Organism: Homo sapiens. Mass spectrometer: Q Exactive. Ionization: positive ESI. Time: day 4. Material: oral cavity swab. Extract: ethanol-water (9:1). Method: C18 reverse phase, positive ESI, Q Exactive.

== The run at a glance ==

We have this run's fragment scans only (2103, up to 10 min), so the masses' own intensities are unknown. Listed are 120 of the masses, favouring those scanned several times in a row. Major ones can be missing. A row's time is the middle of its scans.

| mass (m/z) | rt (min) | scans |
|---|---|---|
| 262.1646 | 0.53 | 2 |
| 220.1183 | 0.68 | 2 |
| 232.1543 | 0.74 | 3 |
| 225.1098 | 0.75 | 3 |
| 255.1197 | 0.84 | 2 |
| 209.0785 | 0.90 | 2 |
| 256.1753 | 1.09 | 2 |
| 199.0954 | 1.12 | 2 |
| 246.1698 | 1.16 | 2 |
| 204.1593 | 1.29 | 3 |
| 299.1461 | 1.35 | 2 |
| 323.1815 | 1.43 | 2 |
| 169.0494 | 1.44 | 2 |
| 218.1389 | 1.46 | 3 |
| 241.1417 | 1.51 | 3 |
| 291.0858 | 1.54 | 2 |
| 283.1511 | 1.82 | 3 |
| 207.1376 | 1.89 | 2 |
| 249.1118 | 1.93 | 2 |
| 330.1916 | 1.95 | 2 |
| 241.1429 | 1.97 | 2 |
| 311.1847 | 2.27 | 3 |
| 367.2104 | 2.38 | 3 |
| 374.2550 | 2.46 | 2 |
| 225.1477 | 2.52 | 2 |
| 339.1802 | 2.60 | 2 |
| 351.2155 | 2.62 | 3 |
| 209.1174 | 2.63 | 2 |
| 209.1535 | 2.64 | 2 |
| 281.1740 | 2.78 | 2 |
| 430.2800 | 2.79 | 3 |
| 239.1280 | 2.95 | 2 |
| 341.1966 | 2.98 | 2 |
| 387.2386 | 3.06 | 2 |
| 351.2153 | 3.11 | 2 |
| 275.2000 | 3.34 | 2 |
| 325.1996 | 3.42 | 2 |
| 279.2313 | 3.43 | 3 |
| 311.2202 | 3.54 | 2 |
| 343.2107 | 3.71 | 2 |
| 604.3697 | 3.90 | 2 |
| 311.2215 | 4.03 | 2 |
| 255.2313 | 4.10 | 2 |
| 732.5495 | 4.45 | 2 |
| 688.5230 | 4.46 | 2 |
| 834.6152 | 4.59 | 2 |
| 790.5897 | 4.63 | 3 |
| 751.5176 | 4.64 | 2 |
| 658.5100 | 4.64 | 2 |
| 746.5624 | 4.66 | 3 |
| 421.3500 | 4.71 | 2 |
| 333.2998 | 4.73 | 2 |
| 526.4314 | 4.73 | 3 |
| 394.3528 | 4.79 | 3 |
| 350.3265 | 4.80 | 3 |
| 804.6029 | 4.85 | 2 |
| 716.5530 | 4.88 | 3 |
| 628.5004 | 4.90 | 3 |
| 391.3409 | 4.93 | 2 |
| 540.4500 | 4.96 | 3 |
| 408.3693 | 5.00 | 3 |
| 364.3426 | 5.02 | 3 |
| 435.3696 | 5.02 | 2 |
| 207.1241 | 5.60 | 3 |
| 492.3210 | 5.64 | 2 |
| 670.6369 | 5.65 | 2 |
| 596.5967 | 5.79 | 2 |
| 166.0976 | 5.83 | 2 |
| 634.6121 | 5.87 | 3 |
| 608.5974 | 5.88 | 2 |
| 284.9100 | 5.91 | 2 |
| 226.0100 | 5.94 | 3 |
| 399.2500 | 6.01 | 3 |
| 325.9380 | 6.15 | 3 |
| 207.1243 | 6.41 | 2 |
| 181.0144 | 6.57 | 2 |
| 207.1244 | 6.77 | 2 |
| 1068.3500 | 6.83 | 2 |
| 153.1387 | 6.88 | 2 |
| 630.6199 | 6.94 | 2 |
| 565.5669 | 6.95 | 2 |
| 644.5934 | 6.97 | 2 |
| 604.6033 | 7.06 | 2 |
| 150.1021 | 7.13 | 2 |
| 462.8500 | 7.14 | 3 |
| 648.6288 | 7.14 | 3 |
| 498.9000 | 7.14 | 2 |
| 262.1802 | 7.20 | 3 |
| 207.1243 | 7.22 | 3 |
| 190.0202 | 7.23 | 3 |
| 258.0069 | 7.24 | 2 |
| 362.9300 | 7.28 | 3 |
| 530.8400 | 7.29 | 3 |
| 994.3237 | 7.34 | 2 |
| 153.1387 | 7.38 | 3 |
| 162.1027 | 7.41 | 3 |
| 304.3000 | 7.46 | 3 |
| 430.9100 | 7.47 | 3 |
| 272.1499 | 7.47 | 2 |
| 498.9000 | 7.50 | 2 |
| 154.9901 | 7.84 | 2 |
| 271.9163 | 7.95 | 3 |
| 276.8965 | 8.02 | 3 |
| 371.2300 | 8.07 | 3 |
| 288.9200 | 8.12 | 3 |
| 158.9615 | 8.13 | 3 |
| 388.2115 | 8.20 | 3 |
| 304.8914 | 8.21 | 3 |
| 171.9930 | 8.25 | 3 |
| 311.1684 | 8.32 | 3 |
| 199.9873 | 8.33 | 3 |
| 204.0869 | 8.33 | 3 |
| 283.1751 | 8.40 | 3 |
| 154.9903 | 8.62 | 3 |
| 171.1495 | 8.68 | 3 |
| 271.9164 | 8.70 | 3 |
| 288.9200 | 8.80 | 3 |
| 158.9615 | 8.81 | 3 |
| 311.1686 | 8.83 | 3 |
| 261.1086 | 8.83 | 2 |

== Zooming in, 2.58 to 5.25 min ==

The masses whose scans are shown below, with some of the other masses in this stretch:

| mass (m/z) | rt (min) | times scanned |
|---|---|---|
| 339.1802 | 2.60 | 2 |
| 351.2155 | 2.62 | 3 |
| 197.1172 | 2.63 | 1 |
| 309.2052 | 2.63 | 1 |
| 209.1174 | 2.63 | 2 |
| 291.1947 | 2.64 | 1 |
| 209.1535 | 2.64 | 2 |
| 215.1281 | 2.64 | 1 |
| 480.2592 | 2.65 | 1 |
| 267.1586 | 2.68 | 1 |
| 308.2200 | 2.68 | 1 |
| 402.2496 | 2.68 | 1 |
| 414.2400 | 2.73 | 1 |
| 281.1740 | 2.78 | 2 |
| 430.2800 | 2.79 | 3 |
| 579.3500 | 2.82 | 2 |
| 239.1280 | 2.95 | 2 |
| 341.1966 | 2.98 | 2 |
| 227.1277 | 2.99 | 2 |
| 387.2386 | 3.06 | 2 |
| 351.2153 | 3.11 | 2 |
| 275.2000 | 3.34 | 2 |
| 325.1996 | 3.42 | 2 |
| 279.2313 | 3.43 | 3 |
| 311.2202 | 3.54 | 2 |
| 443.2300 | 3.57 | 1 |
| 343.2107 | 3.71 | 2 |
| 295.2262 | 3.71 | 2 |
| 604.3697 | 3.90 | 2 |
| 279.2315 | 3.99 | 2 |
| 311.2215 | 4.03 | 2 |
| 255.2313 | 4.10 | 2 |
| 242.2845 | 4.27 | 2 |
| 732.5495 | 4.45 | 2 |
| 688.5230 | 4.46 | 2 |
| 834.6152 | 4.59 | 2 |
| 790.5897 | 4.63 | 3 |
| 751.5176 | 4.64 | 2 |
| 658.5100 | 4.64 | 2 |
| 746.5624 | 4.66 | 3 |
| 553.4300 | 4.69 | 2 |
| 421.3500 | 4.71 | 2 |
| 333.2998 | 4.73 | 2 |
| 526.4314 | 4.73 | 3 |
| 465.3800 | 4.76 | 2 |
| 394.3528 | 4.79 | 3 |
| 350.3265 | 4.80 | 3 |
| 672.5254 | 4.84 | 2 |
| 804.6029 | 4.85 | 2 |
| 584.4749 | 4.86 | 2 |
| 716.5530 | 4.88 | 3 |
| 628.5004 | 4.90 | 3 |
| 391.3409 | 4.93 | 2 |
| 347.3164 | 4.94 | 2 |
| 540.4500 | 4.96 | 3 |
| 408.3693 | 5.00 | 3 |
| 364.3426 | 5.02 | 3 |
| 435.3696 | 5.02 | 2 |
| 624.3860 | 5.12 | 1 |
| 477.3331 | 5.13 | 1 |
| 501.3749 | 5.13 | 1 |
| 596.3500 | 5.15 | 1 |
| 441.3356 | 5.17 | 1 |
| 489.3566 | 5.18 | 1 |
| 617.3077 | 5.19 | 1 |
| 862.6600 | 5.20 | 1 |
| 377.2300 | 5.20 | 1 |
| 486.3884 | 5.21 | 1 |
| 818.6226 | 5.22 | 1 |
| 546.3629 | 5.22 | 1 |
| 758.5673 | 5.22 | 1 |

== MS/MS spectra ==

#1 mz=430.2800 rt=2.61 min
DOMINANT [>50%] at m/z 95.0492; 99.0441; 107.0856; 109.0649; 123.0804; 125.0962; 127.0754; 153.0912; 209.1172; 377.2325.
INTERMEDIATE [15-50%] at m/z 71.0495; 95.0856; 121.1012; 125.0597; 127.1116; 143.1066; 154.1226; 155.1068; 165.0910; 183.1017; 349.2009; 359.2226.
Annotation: Composition C22H40NO7+; not identified further.
Peaks: 71.0495 C4H7O+; 95.0492 C6H7O+; 95.0856 C7H11+; 99.0441 C5H7O2+; 107.0856 C8H11+; 109.0649 C7H9O+; 121.1012 C9H13+; 123.0804 C8H11O+; 125.0597 C7H9O2+; 125.0962 C8H13O+; 127.0754 C7H11O2+; 127.1116 C8H15O+; 143.1066 C8H15O2+; 153.0912 C9H13O2+; 154.1226 C9H16NO+; 155.1068 C9H15O2+; 165.0910 C10H13O2+; 183.1017 C10H15O3+; 209.1172 C12H17O3+; 349.2009 C20H29O5+; 359.2226 C22H31O4+; 377.2325 C22H33O5+ loss of 2 H2O + NH3

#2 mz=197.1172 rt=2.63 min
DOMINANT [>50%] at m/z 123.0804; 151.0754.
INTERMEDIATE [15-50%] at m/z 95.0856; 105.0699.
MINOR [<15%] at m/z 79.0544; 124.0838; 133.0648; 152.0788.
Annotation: Composition C11H17O3+; not identified further.
Peaks: 79.0544 C6H7+ loss of C5H10O3; 95.0856 C7H11+ loss of C4H6O3; 105.0699 C8H9+ loss of C3H8O3; 123.0804 C8H11O+ loss of C3H6O2; 133.0648 C9H9O+; 151.0754 C9H11O2+ loss of C2H6O

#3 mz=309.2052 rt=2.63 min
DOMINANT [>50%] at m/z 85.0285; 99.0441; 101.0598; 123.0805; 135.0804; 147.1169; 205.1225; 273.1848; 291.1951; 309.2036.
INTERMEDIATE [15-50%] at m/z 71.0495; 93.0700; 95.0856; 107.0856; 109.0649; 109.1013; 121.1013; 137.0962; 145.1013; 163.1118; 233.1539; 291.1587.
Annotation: Composition C18H29O4+; not identified further.
Peaks: 71.0495 C4H7O+; 85.0285 C4H5O2+; 93.0700 C7H9+; 95.0856 C7H11+; 99.0441 C5H7O2+; 101.0598 C5H9O2+; 107.0856 C8H11+; 109.0649 C7H9O+; 109.1013 C8H13+; 121.1013 C9H13+ loss of C9H16O4; 123.0805 C8H11O+ loss of C10H18O3; 135.0804 C9H11O+ loss of C9H18O3; 137.0962 C9H13O+ loss of C9H16O3; 145.1013 C11H13+ loss of C7H16O4; 147.1169 C11H15+ loss of C7H14O4; 163.1118 C11H15O+ loss of C7H14O3; 205.1225 C13H17O2+ loss of C5H12O2; 233.1539 C15H21O2+ loss of C3H8O2; 273.1848 C18H25O2+ loss of 2 H2O; 291.1951 C18H27O3+ loss of H2O; 309.2036 C18H29O4+ (precursor)

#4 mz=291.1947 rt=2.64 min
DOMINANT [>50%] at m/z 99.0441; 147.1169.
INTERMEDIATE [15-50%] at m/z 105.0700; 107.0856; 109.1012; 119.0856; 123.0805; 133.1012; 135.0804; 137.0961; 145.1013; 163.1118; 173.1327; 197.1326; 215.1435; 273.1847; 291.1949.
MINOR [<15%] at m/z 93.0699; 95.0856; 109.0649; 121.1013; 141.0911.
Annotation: Composition C18H27O3+; not identified further.
Peaks: 93.0699 C7H9+ loss of C11H18O3; 95.0856 C7H11+ loss of C11H16O3; 99.0441 C5H7O2+ loss of C13H20O; 105.0700 C8H9+ loss of C10H18O3; 107.0856 C8H11+ loss of C10H16O3; 109.0649 C7H9O+ loss of C11H18O2; 109.1012 C8H13+ loss of C10H14O3; 119.0856 C9H11+ loss of C9H16O3; 121.1013 C9H13+ loss of C9H14O3; 123.0805 C8H11O+ loss of C10H16O2; 133.1012 C10H13+ loss of C8H14O3; 135.0804 C9H11O+ loss of C9H16O2; 137.0961 C9H13O+ loss of C9H14O2; 141.0911 C8H13O2+ loss of C10H14O; 145.1013 C11H13+ loss of C7H14O3; 147.1169 C11H15+ loss of C7H12O3; 163.1118 C11H15O+ loss of C7H12O2; 173.1327 C13H17+ loss of C5H10O3; 197.1326 C15H17+; 215.1435 C15H19O+ loss of C3H8O2; 273.1847 C18H25O2+ loss of H2O; 291.1949 C18H27O3+ (precursor)

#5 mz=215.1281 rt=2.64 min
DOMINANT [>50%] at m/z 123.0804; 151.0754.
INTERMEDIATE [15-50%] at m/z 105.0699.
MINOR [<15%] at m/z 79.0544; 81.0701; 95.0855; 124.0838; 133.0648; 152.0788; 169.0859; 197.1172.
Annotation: C11H19O4+; most likely C11H18O4 as [M+H]+. No structure assigned. Class: Fatty Acyls.
Peaks: 79.0544 C6H7+ loss of C5H12O4; 81.0701 C6H9+ loss of C5H10O4; 95.0855 C7H11+ loss of C4H8O4; 105.0699 C8H9+; 123.0804 C8H11O+ loss of C3H8O3; 133.0648 C9H9O+; 151.0754 C9H11O2+; 197.1172 C11H17O3+ loss of H2O
Structure candidates for C11H18O4 [M+H]+, most likely first: COC(=O)CCC=CCCCC(=O)OC (in silico) 0.11; dimethyl 2-(4-methylpent-4-enyl)propanedioate, C=C(C)CCCC(C(=O)OC)C(=O)OC 0.09; dimethyl (Z)-3-methyloct-2-enedioate, COC(=O)C=C(C)CCCCC(=O)OC 0.04; not listed 0.76

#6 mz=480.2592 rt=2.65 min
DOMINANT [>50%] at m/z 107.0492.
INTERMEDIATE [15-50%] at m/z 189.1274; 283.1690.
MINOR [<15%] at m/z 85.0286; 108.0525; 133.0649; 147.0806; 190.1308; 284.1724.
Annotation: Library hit: 2-[1,7-bis(4-hydroxyphenyl)heptan-3-yloxy]-6-(hydroxymethyl)oxane-3,4,5-triol; C25H34O8; [M+NH4]+; c1cc(O)ccc1CCCCC(CCc1ccc(O)cc1)OC1OC(CO)C(O)C(O)C1O. A positional isomer or stereoisomer could give the same spectrum. Belongs to Phenylpropanoids and polyketides > Diarylheptanoids.
Peaks: 85.0286 C4H5O2+; 107.0492 C7H7O+; 133.0649 C9H9O+; 147.0806 C10H11O+; 189.1274 C13H17O+; 283.1690 C19H23O2+ loss of C6H15NO6

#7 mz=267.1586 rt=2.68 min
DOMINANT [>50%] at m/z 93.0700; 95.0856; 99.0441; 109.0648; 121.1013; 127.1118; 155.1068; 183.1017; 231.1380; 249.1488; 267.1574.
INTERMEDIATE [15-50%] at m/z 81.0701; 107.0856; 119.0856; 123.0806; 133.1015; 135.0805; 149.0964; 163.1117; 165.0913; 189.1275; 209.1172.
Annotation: Composition C15H23O4+; not identified further.
Peaks: 81.0701 C6H9+ loss of C9H14O4; 93.0700 C7H9+ loss of C8H14O4; 95.0856 C7H11+ loss of C8H12O4; 99.0441 C5H7O2+ loss of C10H16O2; 107.0856 C8H11+ loss of C7H12O4; 109.0648 C7H9O+ loss of C8H14O3; 119.0856 C9H11+ loss of C6H12O4; 121.1013 C9H13+ loss of C6H10O4; 123.0806 C8H11O+ loss of C7H12O3; 127.1118 C8H15O+ loss of C7H8O3; 133.1015 C10H13+ loss of C5H10O4; 135.0805 C9H11O+ loss of C6H12O3; 149.0964 C10H13O+ loss of C5H10O3; 155.1068 C9H15O2+ loss of C6H8O2; 163.1117 C11H15O+ loss of C4H8O3; 165.0913 C10H13O2+ loss of C5H10O2; 183.1017 C10H15O3+ loss of C5H8O; 189.1275 C13H17O+ loss of C2H6O3; 209.1172 C12H17O3+ loss of C3H6O; 231.1380 C15H19O2+ loss of 2 H2O; 249.1488 C15H21O3+ loss of H2O; 267.1574 C15H23O4+ (precursor)

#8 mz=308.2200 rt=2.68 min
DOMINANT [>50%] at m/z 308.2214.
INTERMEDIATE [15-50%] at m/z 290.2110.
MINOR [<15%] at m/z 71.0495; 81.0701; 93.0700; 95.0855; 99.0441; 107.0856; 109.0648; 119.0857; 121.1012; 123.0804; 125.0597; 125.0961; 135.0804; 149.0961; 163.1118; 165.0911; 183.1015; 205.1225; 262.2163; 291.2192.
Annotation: Composition C18H30NO3+; not identified further.
Peaks: 71.0495 C4H7O+; 81.0701 C6H9+; 93.0700 C7H9+; 95.0855 C7H11+; 99.0441 C5H7O2+; 107.0856 C8H11+; 109.0648 C7H9O+ loss of C11H21NO2; 119.0857 C9H11+ loss of C9H19NO3; 121.1012 C9H13+ loss of C9H17NO3; 123.0804 C8H11O+ loss of C10H19NO2; 125.0597 C7H9O2+ loss of C11H21NO; 125.0961 C8H13O+ loss of C10H17NO2; 135.0804 C9H11O+ loss of C9H19NO2; 149.0961 C10H13O+ loss of C8H17NO2; 163.1118 C11H15O+ loss of C7H15NO2; 165.0911 C10H13O2+ loss of C8H17NO; 183.1015 C10H15O3+ loss of C8H15N; 205.1225 C13H17O2+ loss of C5H13NO; 262.2163 C17H28NO+ loss of CH2O2; 290.2110 C18H28NO2+ loss of H2O; 291.2192 C18H29NO2+•; 308.2214 C18H30NO3+ (precursor)

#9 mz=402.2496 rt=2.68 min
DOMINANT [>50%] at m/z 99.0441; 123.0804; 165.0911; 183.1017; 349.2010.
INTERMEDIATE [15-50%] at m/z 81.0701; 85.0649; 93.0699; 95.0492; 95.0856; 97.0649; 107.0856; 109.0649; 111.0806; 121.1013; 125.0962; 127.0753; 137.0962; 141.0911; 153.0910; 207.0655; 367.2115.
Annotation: Composition C20H36NO7+; not identified further.
Peaks: 81.0701 C6H9+; 85.0649 C5H9O+; 93.0699 C7H9+; 95.0492 C6H7O+; 95.0856 C7H11+; 97.0649 C6H9O+; 99.0441 C5H7O2+; 107.0856 C8H11+; 109.0649 C7H9O+; 111.0806 C7H11O+; 121.1013 C9H13+; 123.0804 C8H11O+; 125.0962 C8H13O+; 127.0753 C7H11O2+; 137.0962 C9H13O+; 141.0911 C8H13O2+; 153.0910 C9H13O2+; 165.0911 C10H13O2+; 183.1017 C10H15O3+; 207.0655 C11H11O4+; 349.2010 C20H29O5+ loss of 2 H2O + NH3; 367.2115 C20H31O6+ loss of H2O + NH3

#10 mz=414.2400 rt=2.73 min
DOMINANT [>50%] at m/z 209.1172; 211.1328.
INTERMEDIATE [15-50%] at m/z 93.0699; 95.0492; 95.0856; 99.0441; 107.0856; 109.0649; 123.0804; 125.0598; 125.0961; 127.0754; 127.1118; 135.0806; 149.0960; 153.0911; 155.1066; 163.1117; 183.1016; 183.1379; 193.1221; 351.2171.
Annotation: Small ions: 107.0856 C8H11+, 95.0856 C7H11+, 93.0699 C7H9+. Candidate ion formulas, none certain: C21H37NO5P+, score 0.14.

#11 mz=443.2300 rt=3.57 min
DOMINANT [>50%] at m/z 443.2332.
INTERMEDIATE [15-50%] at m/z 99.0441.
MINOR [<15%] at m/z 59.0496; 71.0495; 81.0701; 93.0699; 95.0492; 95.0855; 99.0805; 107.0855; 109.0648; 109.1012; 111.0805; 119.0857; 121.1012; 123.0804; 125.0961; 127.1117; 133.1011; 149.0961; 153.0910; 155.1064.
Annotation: Small ions: 133.1011 C10H13+, 121.1012 C9H13+, 119.0857 C9H11+, 109.1012 C8H13+, 107.0855 C8H11+, 95.0855 C7H11+, 93.0699 C7H9+, 81.0701 C6H9+, 71.0495 C4H7O+, 59.0496 C3H7O+. Candidate ion formulas, none certain: C22H35O9+, score 0.15.

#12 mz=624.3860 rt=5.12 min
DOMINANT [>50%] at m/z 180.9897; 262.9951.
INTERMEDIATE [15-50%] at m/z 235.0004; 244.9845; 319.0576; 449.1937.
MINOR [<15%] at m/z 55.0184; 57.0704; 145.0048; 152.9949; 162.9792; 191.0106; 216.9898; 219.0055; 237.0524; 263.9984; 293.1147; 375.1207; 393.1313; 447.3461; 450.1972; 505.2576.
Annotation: Best ion formula, uncertain: C30H59NO10P+.
Peaks: 55.0184 C3H3O+; 57.0704 C4H9+; 152.9949 C3H6O5P+; 162.9792 C4H4O5P+; 180.9897 C4H6O6P+; 191.0106 C6H8O5P+; 216.9898 C7H6O6P+; 219.0055 C7H8O6P+; 235.0004 C7H8O7P+; 237.0524 C8H14O6P+; 244.9845 C8H6O7P+; 262.9951 C8H8O8P+; 293.1147 C12H22O6P+; 319.0576 C12H16O8P+

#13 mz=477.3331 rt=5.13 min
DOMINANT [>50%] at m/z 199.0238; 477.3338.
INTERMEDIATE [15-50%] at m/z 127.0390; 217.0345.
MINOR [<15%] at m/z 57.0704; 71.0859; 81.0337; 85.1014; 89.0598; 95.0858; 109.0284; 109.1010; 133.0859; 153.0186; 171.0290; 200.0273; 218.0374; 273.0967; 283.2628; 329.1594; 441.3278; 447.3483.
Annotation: Small ions: 89.0598 C4H9O2+, 71.0859 C5H11+, 57.0704 C4H9+.

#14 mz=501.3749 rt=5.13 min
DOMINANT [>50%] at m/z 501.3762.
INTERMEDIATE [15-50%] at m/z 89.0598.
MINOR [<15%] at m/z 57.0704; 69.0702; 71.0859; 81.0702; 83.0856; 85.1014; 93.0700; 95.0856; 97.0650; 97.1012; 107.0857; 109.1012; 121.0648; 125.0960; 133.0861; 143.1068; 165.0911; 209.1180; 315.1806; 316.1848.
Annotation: Small ions: 109.1012 C8H13+, 107.0857 C8H11+, 97.1012 C7H13+, 95.0856 C7H11+, 93.0700 C7H9+, 89.0598 C4H9O2+, 85.1014 C6H13+, 83.0856 C6H11+, 81.0702 C6H9+, 71.0859 C5H11+, 69.0702 C5H9+, 57.0704 C4H9+.

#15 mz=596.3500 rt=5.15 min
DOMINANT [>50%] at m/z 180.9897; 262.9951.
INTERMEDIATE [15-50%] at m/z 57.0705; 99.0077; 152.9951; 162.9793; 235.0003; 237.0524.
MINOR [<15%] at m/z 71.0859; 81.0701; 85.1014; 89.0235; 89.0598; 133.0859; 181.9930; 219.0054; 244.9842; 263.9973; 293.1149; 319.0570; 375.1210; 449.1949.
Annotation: Small ions: 99.0077 C4H3O3+, 89.0598 C4H9O2+, 89.0235 C3H5O3+, 85.1014 C6H13+, 81.0701 C6H9+, 71.0859 C5H11+, 57.0705 C4H9+.

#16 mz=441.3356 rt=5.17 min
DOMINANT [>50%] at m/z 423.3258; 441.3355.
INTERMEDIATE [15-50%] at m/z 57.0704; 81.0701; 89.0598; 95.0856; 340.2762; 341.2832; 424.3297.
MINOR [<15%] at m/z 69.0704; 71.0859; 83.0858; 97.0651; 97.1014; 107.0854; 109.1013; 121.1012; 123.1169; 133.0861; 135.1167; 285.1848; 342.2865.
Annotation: C29H45O3+; most likely C29H44O3 as [M+H]+. No structure assigned.
Peaks: 57.0704 C4H9+; 69.0704 C5H9+; 71.0859 C5H11+; 81.0701 C6H9+; 83.0858 C6H11+; 95.0856 C7H11+; 97.0651 C6H9O+; 97.1014 C7H13+; 107.0854 C8H11+; 109.1013 C8H13+; 121.1012 C9H13+; 123.1169 C9H15+; 135.1167 C10H15+; 285.1848 C19H25O2+ loss of C10H20O; 340.2762 C24H36O+•; 341.2832 C24H37O+ loss of C5H8O2; 423.3258 C29H43O2+ loss of H2O; 441.3355 C29H45O3+ (precursor)

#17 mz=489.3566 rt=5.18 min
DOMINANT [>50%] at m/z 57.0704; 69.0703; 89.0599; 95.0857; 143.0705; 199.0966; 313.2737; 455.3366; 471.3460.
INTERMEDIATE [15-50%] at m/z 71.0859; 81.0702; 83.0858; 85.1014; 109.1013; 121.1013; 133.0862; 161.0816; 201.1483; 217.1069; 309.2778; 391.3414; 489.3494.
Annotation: Composition C30H49O5+; not identified further. A better scan would help confirm this.
Peaks: 57.0704 C4H9+; 69.0703 C5H9+; 71.0859 C5H11+; 81.0702 C6H9+; 83.0858 C6H11+; 85.1014 C6H13+; 95.0857 C7H11+; 109.1013 C8H13+; 121.1013 C9H13+; 143.0705 C7H11O3+; 161.0816 C7H13O4+; 199.0966 C10H15O4+; 201.1483 C11H21O3+; 217.1069 C10H17O5+; 309.2778 C20H37O2+ loss of C10H12O3; 313.2737 C19H37O3+ loss of C11H12O2; 471.3460 C30H47O4+ loss of H2O

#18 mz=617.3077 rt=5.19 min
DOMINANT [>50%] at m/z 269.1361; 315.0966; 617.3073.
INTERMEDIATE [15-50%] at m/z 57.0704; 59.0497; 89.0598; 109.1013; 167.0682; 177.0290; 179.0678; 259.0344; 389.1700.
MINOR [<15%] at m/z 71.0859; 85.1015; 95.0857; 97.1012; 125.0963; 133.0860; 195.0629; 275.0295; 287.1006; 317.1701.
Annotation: Small ions: 109.1013 C8H13+, 97.1012 C7H13+, 95.0857 C7H11+, 89.0598 C4H9O2+, 85.1015 C6H13+, 71.0859 C5H11+, 59.0497 C3H7O+, 57.0704 C4H9+.

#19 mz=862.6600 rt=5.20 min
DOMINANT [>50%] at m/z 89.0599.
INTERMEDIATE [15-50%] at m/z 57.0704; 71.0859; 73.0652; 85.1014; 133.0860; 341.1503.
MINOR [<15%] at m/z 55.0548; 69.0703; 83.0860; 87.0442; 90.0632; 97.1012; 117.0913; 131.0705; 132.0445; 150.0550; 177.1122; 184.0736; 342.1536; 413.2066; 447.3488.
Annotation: Small ions: 97.1012 C7H13+, 89.0599 C4H9O2+, 87.0442 C4H7O2+, 85.1014 C6H13+, 73.0652 C4H9O+, 71.0859 C5H11+, 57.0704 C4H9+, 55.0548 C4H7+.

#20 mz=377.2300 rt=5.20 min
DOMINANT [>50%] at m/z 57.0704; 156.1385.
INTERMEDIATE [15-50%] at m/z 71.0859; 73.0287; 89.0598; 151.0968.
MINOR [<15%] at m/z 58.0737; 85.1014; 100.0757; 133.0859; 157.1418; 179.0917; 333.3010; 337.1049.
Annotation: Best ion formula, uncertain: C22H33O5+. Possibly formed in the source.
Peaks: 57.0704 C4H9+; 71.0859 C5H11+; 73.0287 C3H5O2+; 85.1014 C6H13+; 151.0968 C6H15O4+; 179.0917 C7H15O5+ loss of C15H18

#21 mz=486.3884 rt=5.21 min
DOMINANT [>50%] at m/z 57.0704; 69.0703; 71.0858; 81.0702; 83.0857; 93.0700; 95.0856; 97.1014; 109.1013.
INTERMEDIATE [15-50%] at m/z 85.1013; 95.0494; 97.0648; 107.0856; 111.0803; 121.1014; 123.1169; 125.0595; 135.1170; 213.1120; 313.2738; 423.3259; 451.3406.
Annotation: Small ions: 135.1170 C10H15+, 123.1169 C9H15+, 121.1014 C9H13+, 109.1013 C8H13+, 107.0856 C8H11+, 97.1014 C7H13+, 95.0856 C7H11+, 93.0700 C7H9+, 85.1013 C6H13+, 83.0857 C6H11+, 81.0702 C6H9+, 71.0858 C5H11+, 69.0703 C5H9+, 57.0704 C4H9+. Candidate ion formulas, none certain: C26H52N3O5+, score 0.09.

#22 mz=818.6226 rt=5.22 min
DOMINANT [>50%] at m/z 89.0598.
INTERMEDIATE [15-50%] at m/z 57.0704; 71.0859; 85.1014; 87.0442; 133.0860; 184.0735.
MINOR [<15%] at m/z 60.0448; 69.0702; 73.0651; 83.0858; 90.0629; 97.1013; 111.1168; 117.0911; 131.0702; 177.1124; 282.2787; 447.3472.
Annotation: Small ions: 97.1013 C7H13+, 89.0598 C4H9O2+, 87.0442 C4H7O2+, 85.1014 C6H13+, 83.0858 C6H11+, 73.0651 C4H9O+, 71.0859 C5H11+, 57.0704 C4H9+.

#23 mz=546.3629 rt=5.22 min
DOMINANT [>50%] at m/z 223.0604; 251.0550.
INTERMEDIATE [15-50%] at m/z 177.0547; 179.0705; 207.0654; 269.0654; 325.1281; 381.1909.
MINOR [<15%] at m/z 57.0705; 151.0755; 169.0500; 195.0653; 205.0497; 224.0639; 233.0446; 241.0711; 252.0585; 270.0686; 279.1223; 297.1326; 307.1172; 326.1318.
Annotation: C28H52NO9+; most likely C28H48O9 as [M+NH4]+. No structure assigned.
Peaks: 57.0705 C4H9+; 151.0755 C9H11O2+; 169.0500 C8H9O4+; 177.0547 C10H9O3+; 179.0705 C10H11O3+; 195.0653 C10H11O4+; 205.0497 C11H9O4+; 207.0654 C11H11O4+; 223.0604 C11H11O5+; 233.0446 C12H9O5+; 241.0711 C11H13O6+; 251.0550 C12H11O6+; 269.0654 C12H13O7+; 279.1223 C15H19O5+; 297.1326 C15H21O6+

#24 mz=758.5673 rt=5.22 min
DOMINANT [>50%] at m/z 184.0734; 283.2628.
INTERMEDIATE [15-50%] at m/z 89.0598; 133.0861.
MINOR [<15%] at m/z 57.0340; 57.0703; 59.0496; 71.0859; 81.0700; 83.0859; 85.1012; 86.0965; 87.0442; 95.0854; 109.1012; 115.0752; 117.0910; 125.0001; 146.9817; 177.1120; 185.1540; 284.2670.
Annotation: Small ions: 89.0598 C4H9O2+, 87.0442 C4H7O2+, 86.0965 C5H12N+, 85.1012 C6H13+, 71.0859 C5H11+, 59.0496 C3H7O+, 57.0703 C4H9+.

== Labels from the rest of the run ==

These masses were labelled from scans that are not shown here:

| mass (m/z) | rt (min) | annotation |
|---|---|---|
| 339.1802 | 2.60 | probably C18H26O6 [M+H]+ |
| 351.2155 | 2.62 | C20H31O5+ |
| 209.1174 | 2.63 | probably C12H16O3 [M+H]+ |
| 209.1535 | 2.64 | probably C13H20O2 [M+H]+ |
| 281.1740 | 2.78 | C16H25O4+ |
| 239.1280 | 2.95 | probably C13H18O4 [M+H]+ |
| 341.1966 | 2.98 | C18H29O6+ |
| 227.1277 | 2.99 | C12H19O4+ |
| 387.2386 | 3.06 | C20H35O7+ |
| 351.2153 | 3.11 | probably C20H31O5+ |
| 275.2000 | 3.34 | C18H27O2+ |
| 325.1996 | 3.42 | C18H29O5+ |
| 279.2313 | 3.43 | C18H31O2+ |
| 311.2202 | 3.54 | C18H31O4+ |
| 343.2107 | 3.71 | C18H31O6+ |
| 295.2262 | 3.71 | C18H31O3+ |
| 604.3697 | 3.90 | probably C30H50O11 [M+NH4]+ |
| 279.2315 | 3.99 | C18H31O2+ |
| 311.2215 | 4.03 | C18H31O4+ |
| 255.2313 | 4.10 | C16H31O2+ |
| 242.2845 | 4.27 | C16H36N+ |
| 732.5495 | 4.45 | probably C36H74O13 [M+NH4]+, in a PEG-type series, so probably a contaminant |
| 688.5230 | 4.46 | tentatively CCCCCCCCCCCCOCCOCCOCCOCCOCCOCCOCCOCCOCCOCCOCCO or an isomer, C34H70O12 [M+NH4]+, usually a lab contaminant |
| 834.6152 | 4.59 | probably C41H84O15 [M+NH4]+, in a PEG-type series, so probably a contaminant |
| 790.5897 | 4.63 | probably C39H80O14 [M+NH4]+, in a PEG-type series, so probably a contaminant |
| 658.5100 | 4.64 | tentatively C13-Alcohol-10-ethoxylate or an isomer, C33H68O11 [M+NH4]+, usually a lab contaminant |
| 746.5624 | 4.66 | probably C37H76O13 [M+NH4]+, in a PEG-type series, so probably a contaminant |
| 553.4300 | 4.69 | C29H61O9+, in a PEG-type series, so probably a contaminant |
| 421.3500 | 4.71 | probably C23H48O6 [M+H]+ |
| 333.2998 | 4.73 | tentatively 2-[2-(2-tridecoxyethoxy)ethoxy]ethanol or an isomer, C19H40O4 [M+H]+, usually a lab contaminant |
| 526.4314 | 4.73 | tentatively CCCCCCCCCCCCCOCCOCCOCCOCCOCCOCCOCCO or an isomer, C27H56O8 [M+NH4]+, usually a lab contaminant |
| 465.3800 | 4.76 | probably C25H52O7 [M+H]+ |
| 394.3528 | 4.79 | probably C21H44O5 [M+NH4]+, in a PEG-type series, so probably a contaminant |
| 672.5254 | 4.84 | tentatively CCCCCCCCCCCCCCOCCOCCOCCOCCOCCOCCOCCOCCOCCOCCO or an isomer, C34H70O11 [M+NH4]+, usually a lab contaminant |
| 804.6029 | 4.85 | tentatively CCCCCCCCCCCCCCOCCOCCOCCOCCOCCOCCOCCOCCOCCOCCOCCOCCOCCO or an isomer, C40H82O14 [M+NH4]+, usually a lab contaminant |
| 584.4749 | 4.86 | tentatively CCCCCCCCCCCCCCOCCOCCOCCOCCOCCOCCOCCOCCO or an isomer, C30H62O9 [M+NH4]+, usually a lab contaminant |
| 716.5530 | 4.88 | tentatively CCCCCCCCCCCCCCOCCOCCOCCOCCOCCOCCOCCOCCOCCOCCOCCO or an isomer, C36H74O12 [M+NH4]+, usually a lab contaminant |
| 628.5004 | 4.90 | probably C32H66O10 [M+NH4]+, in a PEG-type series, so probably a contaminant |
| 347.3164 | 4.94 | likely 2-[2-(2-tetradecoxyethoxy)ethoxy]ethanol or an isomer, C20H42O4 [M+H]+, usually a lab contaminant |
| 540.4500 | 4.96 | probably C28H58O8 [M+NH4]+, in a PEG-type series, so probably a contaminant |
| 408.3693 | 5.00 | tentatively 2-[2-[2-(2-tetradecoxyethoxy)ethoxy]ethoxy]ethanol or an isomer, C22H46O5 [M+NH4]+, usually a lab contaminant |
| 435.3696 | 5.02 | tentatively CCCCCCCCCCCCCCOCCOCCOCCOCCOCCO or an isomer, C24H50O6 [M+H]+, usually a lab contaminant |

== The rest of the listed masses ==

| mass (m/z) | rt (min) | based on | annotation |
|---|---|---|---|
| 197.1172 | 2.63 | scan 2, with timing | probably [M+H-H2O]+ of the molecule that gives 215.1281 (C11H18O4) |
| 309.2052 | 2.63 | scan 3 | C18H29O4+ |
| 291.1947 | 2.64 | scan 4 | C18H27O3+ |
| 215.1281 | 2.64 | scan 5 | probably C11H18O4 [M+H]+ |
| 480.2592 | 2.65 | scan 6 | putatively 2-[1,7-bis(4-hydroxyphenyl)heptan-3-yloxy]-6-(hydroxymethyl)oxane-3,4,5-triol or an isomer, C25H34O8 [M+NH4]+ |
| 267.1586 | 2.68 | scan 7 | C15H23O4+ |
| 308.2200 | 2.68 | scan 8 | C18H30NO3+ |
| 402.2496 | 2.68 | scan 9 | C20H36NO7+ |
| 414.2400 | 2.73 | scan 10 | no label |
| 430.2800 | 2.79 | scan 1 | C22H40NO7+ |
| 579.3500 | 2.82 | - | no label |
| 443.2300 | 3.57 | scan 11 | no label |
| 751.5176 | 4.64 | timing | probably [M+Na]+ of the molecule that gives 746.5624 (C37H76O13), in a PEG-type series, so probably a contaminant |
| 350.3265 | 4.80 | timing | probably [M+NH4]+ of the molecule that gives 333.2998 (tentatively 2-[2-(2-tridecoxyethoxy)ethoxy]ethanol or an isomer), usually a lab contaminant |
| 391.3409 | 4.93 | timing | probably [M+H]+ of the molecule that gives 408.3693 (C22H46O5), usually a lab contaminant |
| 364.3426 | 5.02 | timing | probably [M+NH4]+ of the molecule that gives 347.3164 (likely 2-[2-(2-tetradecoxyethoxy)ethoxy]ethanol or an isomer), usually a lab contaminant |
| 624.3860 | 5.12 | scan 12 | tentatively C30H59NO10P+ |
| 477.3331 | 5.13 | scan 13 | no label |
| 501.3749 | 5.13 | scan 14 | no label |
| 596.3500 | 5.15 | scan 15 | no label |
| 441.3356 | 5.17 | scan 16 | probably C29H44O3 [M+H]+ |
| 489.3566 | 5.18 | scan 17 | probably C30H49O5+ |
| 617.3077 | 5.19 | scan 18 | no label |
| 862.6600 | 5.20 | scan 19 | no label |
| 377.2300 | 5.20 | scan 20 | tentatively C22H33O5+ |
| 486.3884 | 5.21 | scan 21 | no label |
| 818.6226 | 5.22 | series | probably an ethoxylated polymer, in a series with steps of C2H4O |
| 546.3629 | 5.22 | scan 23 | probably C28H48O9 [M+NH4]+ |
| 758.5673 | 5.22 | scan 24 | no label |

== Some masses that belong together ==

- At 2.64 min, 2 masses probably come from one molecule, C11H18O4: 215.1281 [M+H]+ and 197.1172 [M+H-H2O]+.
- At 4.66 min, 2 masses probably come from one molecule, C37H76O13, in a PEG-type series, so probably a contaminant: 746.5624 [M+NH4]+ and 751.5176 [M+Na]+.
- At 4.73 min, 2 masses probably come from one molecule, tentatively 2-[2-(2-tridecoxyethoxy)ethoxy]ethanol or an isomer (C19H40O4), usually a lab contaminant: 333.2998 [M+H]+ and 350.3265 [M+NH4]+.
- At 4.94 min, 2 masses probably come from one molecule, likely 2-[2-(2-tetradecoxyethoxy)ethoxy]ethanol or an isomer (C20H42O4), usually a lab contaminant: 347.3164 [M+H]+ and 364.3426 [M+NH4]+.
- At 5.00 min, 2 masses probably come from one molecule, tentatively 2-[2-[2-(2-tetradecoxyethoxy)ethoxy]ethoxy]ethanol or an isomer (C22H46O5), usually a lab contaminant: 408.3693 [M+NH4]+ and 391.3409 [M+H]+.